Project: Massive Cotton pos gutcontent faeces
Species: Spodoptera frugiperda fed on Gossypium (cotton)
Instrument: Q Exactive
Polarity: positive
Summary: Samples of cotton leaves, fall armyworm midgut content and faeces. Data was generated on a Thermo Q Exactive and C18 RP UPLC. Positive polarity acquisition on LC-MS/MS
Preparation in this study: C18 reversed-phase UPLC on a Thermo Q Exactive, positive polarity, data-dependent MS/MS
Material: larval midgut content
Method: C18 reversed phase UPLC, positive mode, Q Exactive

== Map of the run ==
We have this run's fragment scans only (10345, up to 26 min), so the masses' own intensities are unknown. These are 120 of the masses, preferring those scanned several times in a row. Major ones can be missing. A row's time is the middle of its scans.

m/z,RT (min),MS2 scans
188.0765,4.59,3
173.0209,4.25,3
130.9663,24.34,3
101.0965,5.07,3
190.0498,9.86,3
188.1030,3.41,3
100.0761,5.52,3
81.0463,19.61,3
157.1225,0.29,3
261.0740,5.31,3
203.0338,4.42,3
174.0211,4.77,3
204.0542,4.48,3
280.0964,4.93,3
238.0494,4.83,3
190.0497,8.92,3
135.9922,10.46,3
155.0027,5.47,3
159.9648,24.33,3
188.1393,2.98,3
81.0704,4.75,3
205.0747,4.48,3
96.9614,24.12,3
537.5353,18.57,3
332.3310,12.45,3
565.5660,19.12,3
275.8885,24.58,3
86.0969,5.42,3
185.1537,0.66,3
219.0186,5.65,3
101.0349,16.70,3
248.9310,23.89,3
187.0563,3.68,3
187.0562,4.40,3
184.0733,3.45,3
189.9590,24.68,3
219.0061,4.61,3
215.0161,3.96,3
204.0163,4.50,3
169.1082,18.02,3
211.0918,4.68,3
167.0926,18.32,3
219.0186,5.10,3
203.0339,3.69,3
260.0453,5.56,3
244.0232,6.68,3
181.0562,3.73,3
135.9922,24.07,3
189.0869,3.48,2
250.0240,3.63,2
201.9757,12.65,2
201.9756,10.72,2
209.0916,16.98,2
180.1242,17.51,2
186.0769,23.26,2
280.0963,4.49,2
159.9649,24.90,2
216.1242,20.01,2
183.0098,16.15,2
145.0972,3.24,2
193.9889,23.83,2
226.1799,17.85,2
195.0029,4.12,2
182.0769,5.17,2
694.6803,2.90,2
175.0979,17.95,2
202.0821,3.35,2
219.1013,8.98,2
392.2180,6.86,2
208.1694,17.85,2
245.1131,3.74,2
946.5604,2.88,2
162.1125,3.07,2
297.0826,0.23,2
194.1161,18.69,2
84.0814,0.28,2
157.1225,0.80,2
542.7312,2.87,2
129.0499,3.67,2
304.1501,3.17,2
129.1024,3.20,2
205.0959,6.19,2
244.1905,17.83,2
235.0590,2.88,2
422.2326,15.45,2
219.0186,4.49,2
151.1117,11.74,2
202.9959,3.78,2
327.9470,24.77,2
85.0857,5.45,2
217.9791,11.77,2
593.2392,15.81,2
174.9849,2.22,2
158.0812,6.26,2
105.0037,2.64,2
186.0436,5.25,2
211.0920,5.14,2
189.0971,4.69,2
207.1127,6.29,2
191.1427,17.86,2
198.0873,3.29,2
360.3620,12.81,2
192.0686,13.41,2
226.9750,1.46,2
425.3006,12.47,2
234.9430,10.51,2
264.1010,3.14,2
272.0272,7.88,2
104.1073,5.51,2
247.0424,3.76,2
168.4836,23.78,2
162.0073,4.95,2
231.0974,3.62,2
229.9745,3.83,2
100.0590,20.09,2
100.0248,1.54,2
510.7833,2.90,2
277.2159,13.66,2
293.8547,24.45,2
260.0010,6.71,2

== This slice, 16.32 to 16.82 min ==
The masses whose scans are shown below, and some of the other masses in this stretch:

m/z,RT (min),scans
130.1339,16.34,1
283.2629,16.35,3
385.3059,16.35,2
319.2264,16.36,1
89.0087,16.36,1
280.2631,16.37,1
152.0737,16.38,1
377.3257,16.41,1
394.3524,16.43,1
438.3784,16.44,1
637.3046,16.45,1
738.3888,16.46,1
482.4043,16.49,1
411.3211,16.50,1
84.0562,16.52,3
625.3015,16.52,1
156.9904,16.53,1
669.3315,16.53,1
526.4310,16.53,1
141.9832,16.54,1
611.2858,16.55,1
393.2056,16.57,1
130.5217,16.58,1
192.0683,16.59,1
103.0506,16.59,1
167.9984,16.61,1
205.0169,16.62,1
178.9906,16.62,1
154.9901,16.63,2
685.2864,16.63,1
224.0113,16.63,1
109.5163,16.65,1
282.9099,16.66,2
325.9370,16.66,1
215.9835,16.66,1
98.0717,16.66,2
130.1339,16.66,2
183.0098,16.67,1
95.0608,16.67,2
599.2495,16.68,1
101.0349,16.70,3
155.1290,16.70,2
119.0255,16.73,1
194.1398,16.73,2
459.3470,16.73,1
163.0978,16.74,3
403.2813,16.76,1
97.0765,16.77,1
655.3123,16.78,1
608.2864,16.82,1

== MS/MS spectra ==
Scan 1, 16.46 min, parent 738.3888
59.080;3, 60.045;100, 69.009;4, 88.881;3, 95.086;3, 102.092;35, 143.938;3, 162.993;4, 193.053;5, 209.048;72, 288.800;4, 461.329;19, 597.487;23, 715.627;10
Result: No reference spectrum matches. No confident formula. Low-mass fragments fit 102.092 C5H12NO+, 60.045 C2H6NO+.

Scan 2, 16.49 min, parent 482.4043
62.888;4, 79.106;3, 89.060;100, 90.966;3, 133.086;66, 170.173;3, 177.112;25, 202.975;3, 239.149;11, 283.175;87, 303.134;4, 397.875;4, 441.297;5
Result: Likely formula C25H52O7 ([M+NH4]+, ion C25H56NO7+). (p = 0.87).
Ranked candidates for C25H52O7 [M+NH4]+: CCCCCCCCCCCCCOCCOCCOCCOCCOCCOCCO: 0.27; CCCCCCCCCCCC(C)OCCOCCOCCOCCOCCOCCO (in silico): 0.08; something else: 0.65

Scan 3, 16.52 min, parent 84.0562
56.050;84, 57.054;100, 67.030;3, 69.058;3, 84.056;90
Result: Likely formula C3H5N3 ([M+H]+, ion C3H6N3+).

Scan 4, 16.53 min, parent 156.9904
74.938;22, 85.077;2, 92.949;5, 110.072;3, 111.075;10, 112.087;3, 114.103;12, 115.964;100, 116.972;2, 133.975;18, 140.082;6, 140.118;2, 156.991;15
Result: Likely inorganic or metal-containing ion. (p = 0.80)

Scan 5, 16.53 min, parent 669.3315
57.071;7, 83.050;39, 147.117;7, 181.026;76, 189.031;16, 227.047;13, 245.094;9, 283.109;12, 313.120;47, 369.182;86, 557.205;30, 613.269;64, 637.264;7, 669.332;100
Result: Likely formula C34H54O9P2 ([M+H]+, ion C34H55O9P2+). (p = 0.82).
Ranked candidates for C34H54O9P2 [M+H]+: COP(=O)(OCC1(CO)COP(=O)(Oc2ccc(C(C)(C)C)cc2C(C)(C)C)OC1)Oc1ccc(C(C)(C)C)cc1C(C)(C)C (in silico): 0.19; something else: 0.81
Peaks: 669.332 C34H55O9P2+ precursor; 613.269 C30H47O9P2+; 369.182 C19H30O5P+; 245.094 C11H18O4P+; 227.047 C10H12O4P+; 189.031 C7H10O4P+; 181.026 C5H10O5P+; 147.117 C11H15+; 83.050 C5H7O+; 57.071 C4H9+

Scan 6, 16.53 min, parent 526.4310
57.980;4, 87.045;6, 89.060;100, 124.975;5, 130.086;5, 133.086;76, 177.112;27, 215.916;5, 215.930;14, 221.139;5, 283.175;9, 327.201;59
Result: Likely formula C27H56O8 ([M+NH4]+, ion C27H60NO8+). (p = 0.98). Class: Organooxygen compounds.
Ranked candidates for C27H56O8 [M+NH4]+: CCCCCCCCCCCCCOCCOCCOCCOCCOCCOCCOCCO: 0.19; CCCCCCCCCCCC(C)OCCOCCOCCOCCOCCOCCOCCO (in silico): 0.10; something else: 0.71
Peaks: 87.045 C4H7O2+

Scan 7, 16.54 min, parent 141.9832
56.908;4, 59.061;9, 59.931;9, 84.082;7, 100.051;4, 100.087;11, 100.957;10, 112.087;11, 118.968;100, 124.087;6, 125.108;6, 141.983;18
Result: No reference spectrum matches. No confident formula.

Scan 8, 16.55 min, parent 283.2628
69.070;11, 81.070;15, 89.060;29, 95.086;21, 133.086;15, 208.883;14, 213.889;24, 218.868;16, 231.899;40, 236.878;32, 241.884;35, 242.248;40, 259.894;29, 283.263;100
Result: Ion formula C18H35O2+; adduct and structure open. Possibly formed in the source. Much of the strong signal is not assigned to this ion.

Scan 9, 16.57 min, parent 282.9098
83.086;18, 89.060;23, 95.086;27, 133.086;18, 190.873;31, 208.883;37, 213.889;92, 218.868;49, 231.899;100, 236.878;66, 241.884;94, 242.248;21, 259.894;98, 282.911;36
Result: Likely inorganic or metal-containing ion. (p = 0.80)

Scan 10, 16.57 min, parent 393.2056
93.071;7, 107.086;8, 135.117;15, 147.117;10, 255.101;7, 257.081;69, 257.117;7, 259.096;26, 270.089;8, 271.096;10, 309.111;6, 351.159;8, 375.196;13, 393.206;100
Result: Ion formula C25H29O4+; adduct and structure open.

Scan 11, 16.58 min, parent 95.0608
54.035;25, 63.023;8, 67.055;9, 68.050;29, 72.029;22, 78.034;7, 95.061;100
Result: Ion formula C5H7N2+; adduct and structure open. (p = 1.00).
Peaks: 95.061 C5H7N2+ precursor; 78.034 C5H4N+; 68.050 C4H6N+; 54.035 C3H4N+

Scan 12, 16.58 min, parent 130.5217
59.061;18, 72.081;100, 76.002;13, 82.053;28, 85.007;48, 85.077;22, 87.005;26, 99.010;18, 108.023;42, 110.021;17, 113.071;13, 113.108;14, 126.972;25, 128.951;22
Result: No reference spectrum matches. No confident formula.

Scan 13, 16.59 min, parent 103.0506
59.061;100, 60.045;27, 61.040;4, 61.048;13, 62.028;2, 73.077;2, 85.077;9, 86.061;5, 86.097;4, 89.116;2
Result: Likely formula C3H6N2O2 ([M+H]+, ion C3H7N2O2+). (p = 0.80).
Ranked candidates for C3H6N2O2 [M+H]+: Cycloserine, NC1CONC1=O: 0.33; 3-Amino-2-oxazolidone, NN1CCOC1=O: 0.05; something else: 0.62
Peaks: 60.045 C2H6NO+; 59.061 C2H7N2+

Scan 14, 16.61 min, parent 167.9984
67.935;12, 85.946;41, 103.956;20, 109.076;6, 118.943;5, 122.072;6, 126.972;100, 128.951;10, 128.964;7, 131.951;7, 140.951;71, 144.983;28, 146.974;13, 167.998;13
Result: Likely inorganic or metal-containing ion. (p = 0.80)

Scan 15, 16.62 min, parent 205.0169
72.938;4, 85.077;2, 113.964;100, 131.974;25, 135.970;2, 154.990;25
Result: Likely inorganic or metal-containing ion. (p = 0.80)

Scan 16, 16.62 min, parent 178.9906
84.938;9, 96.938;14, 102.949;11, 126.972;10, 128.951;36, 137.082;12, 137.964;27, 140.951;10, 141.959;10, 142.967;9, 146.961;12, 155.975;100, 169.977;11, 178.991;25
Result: Likely inorganic or metal-containing ion. (p = 0.80)

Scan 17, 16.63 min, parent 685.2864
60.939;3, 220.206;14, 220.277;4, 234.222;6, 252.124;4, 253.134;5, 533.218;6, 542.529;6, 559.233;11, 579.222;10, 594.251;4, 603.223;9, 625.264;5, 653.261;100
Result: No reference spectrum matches. Tentative formulas, best first: C37H41N4O9+, score 0.14.

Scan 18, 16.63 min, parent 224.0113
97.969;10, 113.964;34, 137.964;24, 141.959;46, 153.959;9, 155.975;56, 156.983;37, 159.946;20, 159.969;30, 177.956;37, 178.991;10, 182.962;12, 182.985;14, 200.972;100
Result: Likely inorganic or metal-containing ion. (p = 0.80)

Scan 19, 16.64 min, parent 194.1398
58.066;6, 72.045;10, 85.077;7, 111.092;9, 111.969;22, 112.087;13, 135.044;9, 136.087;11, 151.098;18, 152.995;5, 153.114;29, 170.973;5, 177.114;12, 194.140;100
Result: Ion formula C9H16N5+; adduct and structure open. (p = 1.00).
Peaks: 194.140 C9H16N5+ precursor; 153.114 C7H13N4+; 151.098 C7H11N4+; 136.087 C7H10N3+; 112.087 C5H10N3+; 111.092 C6H11N2+; 85.077 C4H9N2+; 58.066 C3H8N+

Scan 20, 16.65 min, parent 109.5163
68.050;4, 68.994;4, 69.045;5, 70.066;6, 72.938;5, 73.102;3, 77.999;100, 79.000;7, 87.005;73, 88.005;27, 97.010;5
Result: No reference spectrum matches. No confident formula.

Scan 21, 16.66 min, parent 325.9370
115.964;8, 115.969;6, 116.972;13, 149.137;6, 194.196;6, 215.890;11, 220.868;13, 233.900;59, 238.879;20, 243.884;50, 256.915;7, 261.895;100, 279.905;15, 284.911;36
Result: Likely inorganic or metal-containing ion. (p = 0.80)

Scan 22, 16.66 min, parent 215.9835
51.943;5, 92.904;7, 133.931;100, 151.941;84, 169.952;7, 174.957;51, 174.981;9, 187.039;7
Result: Likely inorganic or metal-containing ion. (p = 0.80)

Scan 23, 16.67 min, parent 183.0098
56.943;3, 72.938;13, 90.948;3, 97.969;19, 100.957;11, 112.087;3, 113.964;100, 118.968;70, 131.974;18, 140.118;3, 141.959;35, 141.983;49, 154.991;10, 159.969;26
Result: Likely inorganic or metal-containing ion. (p = 0.80)

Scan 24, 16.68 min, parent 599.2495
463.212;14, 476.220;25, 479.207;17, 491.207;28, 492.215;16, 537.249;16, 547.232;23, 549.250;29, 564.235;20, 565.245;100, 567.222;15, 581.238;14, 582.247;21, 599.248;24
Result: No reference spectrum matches. No confident formula.

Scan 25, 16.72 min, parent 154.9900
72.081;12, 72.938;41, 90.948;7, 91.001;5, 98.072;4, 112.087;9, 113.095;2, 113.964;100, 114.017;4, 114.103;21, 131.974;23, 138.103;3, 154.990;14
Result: Likely inorganic or metal-containing ion. (p = 0.80)

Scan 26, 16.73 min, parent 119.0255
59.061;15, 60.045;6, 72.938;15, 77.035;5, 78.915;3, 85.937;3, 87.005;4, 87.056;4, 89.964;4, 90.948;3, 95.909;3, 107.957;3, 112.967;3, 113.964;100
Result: Likely inorganic or metal-containing ion. (p = 0.80)

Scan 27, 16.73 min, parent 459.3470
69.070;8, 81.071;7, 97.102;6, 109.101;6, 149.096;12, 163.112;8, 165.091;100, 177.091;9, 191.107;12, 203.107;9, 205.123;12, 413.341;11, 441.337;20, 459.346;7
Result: Ion formula C29H47O4+; adduct and structure open. (p = 1.00).
Peaks: 459.346 C29H47O4+ precursor; 441.337 C29H45O3+; 413.341 C28H45O2+; 205.123 C13H17O2+; 203.107 C13H15O2+; 191.107 C12H15O2+; 177.091 C11H13O2+; 165.091 C10H13O2+; 163.112 C11H15O+; 149.096 C10H13O+; 109.101 C8H13+; 97.102 C7H13+; 81.071 C6H9+; 69.070 C5H9+

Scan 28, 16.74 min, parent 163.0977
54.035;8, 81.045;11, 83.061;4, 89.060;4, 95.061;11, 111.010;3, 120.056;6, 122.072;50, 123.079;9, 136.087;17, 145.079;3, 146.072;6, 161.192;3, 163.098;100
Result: Ion formula C8H11N4+; adduct and structure open. (p = 1.00).
Peaks: 163.098 C8H11N4+ precursor; 146.072 C8H8N3+; 136.087 C7H10N3+; 123.079 C6H9N3+•; 122.072 C6H8N3+; 120.056 C6H6N3+; 95.061 C5H7N2+; 83.061 C4H7N2+; 81.045 C4H5N2+; 54.035 C3H4N+

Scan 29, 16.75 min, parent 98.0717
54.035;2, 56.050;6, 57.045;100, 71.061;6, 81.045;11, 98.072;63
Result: Ion formula C4H8N3+; adduct and structure open. (p = 0.99).
Peaks: 98.072 C4H8N3+ precursor; 81.045 C4H5N2+; 71.061 C3H7N2+; 57.045 C2H5N2+; 56.050 C3H6N+

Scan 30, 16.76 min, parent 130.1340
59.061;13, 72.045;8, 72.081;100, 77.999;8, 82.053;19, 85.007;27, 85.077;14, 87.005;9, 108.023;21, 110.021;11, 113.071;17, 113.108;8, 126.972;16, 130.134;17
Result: Likely formula C6H15N3 ([M+H]+, ion C6H16N3+). (p = 0.97). Class: Organonitrogen compounds.
Ranked candidates for C6H15N3 [M+H]+: N'-(4-aminobutyl)ethanimidamide, CC(N)=NCCCCN (in silico): 0.08; N=CCNCCCCN (in silico): 0.04; something else: 0.88
Peaks: 130.134 C6H16N3+ precursor; 113.108 C6H13N2+; 85.077 C4H9N2+; 72.081 C4H10N+; 59.061 C2H7N2+

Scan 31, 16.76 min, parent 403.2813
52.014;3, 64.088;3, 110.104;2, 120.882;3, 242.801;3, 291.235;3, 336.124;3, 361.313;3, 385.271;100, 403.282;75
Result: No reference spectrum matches. Tentative formulas, best first: C20H39N2O6+, score 0.29. Precursor loses H2O to 385.271.

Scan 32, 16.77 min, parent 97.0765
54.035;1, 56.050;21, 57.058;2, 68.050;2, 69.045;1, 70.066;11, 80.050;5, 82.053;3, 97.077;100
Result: Ion formula C5H9N2+; adduct and structure open. (p = 1.00).
Peaks: 97.077 C5H9N2+ precursor; 80.050 C5H6N+; 70.066 C4H8N+; 69.045 C3H5N2+; 68.050 C4H6N+; 56.050 C3H6N+; 54.035 C3H4N+

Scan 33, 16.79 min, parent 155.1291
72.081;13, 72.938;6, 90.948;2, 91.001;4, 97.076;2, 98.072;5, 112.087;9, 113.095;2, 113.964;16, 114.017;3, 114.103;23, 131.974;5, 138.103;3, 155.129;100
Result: Ion formula C7H15N4+; adduct and structure open. (p = 0.99).
Peaks: 155.129 C7H15N4+ precursor; 138.103 C7H12N3+; 114.103 C5H12N3+; 112.087 C5H10N3+; 98.072 C4H8N3+; 97.076 C5H9N2+; 72.081 C4H10N+

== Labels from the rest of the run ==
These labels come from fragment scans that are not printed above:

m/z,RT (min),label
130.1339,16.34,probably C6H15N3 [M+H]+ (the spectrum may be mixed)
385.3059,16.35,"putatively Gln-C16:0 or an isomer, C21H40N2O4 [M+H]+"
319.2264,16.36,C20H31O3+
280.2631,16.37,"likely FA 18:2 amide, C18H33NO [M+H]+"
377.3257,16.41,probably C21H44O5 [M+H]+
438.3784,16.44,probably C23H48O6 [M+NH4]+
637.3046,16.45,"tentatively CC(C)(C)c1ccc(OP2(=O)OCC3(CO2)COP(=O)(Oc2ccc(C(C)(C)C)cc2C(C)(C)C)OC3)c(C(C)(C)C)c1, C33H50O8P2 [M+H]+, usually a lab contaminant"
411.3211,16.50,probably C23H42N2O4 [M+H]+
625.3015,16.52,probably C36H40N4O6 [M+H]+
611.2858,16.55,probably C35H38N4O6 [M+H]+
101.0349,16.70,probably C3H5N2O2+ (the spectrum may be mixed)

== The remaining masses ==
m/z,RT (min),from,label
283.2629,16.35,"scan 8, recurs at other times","probably C18H35O2+ (the spectrum may be mixed) (perhaps background, or a peak's tail)"
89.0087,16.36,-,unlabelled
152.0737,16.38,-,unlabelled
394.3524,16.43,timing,probably [M+NH4]+ of the molecule that gives 377.3257 (C21H44O5)
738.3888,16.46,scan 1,unlabelled
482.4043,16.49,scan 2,probably C25H52O7 [M+NH4]+
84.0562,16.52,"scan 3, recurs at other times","probably C3H5N3 [M+H]+ (perhaps background, or a peak's tail)"
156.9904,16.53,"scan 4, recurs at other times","probably an inorganic or metal-containing ion (perhaps background, or a peak's tail)"
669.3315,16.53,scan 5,probably C34H54O9P2 [M+H]+
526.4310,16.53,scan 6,probably C27H56O8 [M+NH4]+
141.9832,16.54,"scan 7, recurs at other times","unlabelled (perhaps background, or a peak's tail)"
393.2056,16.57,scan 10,probably C25H29O4+
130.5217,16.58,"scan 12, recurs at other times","unlabelled (perhaps background, or a peak's tail)"
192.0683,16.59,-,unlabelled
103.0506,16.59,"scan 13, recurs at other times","probably C3H6N2O2 [M+H]+ (perhaps background, or a peak's tail)"
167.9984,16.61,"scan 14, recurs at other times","probably an inorganic or metal-containing ion (perhaps background, or a peak's tail)"
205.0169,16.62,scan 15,probably an inorganic or metal-containing ion
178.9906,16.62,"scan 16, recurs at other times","probably an inorganic or metal-containing ion (perhaps background, or a peak's tail)"
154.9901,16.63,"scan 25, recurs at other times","probably an inorganic or metal-containing ion (perhaps background, or a peak's tail)"
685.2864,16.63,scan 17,unlabelled
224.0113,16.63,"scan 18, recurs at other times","probably an inorganic or metal-containing ion (perhaps background, or a peak's tail)"
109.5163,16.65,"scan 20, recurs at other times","unlabelled (perhaps background, or a peak's tail)"
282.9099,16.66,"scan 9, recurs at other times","probably an inorganic or metal-containing ion (perhaps background, or a peak's tail)"
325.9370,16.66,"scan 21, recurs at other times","probably an inorganic or metal-containing ion (perhaps background, or a peak's tail)"
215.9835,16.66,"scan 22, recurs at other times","probably an inorganic or metal-containing ion (perhaps background, or a peak's tail)"
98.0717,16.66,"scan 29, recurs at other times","C4H8N3+ (perhaps background, or a peak's tail)"
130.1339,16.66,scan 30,probably C6H15N3 [M+H]+
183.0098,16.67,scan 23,probably an inorganic or metal-containing ion
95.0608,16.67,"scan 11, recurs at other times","C5H7N2+ (perhaps background, or a peak's tail)"
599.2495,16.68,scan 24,unlabelled
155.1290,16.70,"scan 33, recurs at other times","C7H15N4+ (perhaps background, or a peak's tail)"
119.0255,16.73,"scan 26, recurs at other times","probably an inorganic or metal-containing ion (perhaps background, or a peak's tail)"
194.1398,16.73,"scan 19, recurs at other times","C9H16N5+ (perhaps background, or a peak's tail)"
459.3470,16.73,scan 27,C29H47O4+
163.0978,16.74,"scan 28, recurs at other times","C8H11N4+ (perhaps background, or a peak's tail)"
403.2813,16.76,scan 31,unlabelled
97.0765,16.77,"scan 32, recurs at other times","C5H9N2+ (perhaps background, or a peak's tail)"
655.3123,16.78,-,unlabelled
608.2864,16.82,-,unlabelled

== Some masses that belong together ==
- At 16.41 min, 2 masses probably come from one molecule, C21H44O5: 377.3257 [M+H]+ and 394.3524 [M+NH4]+.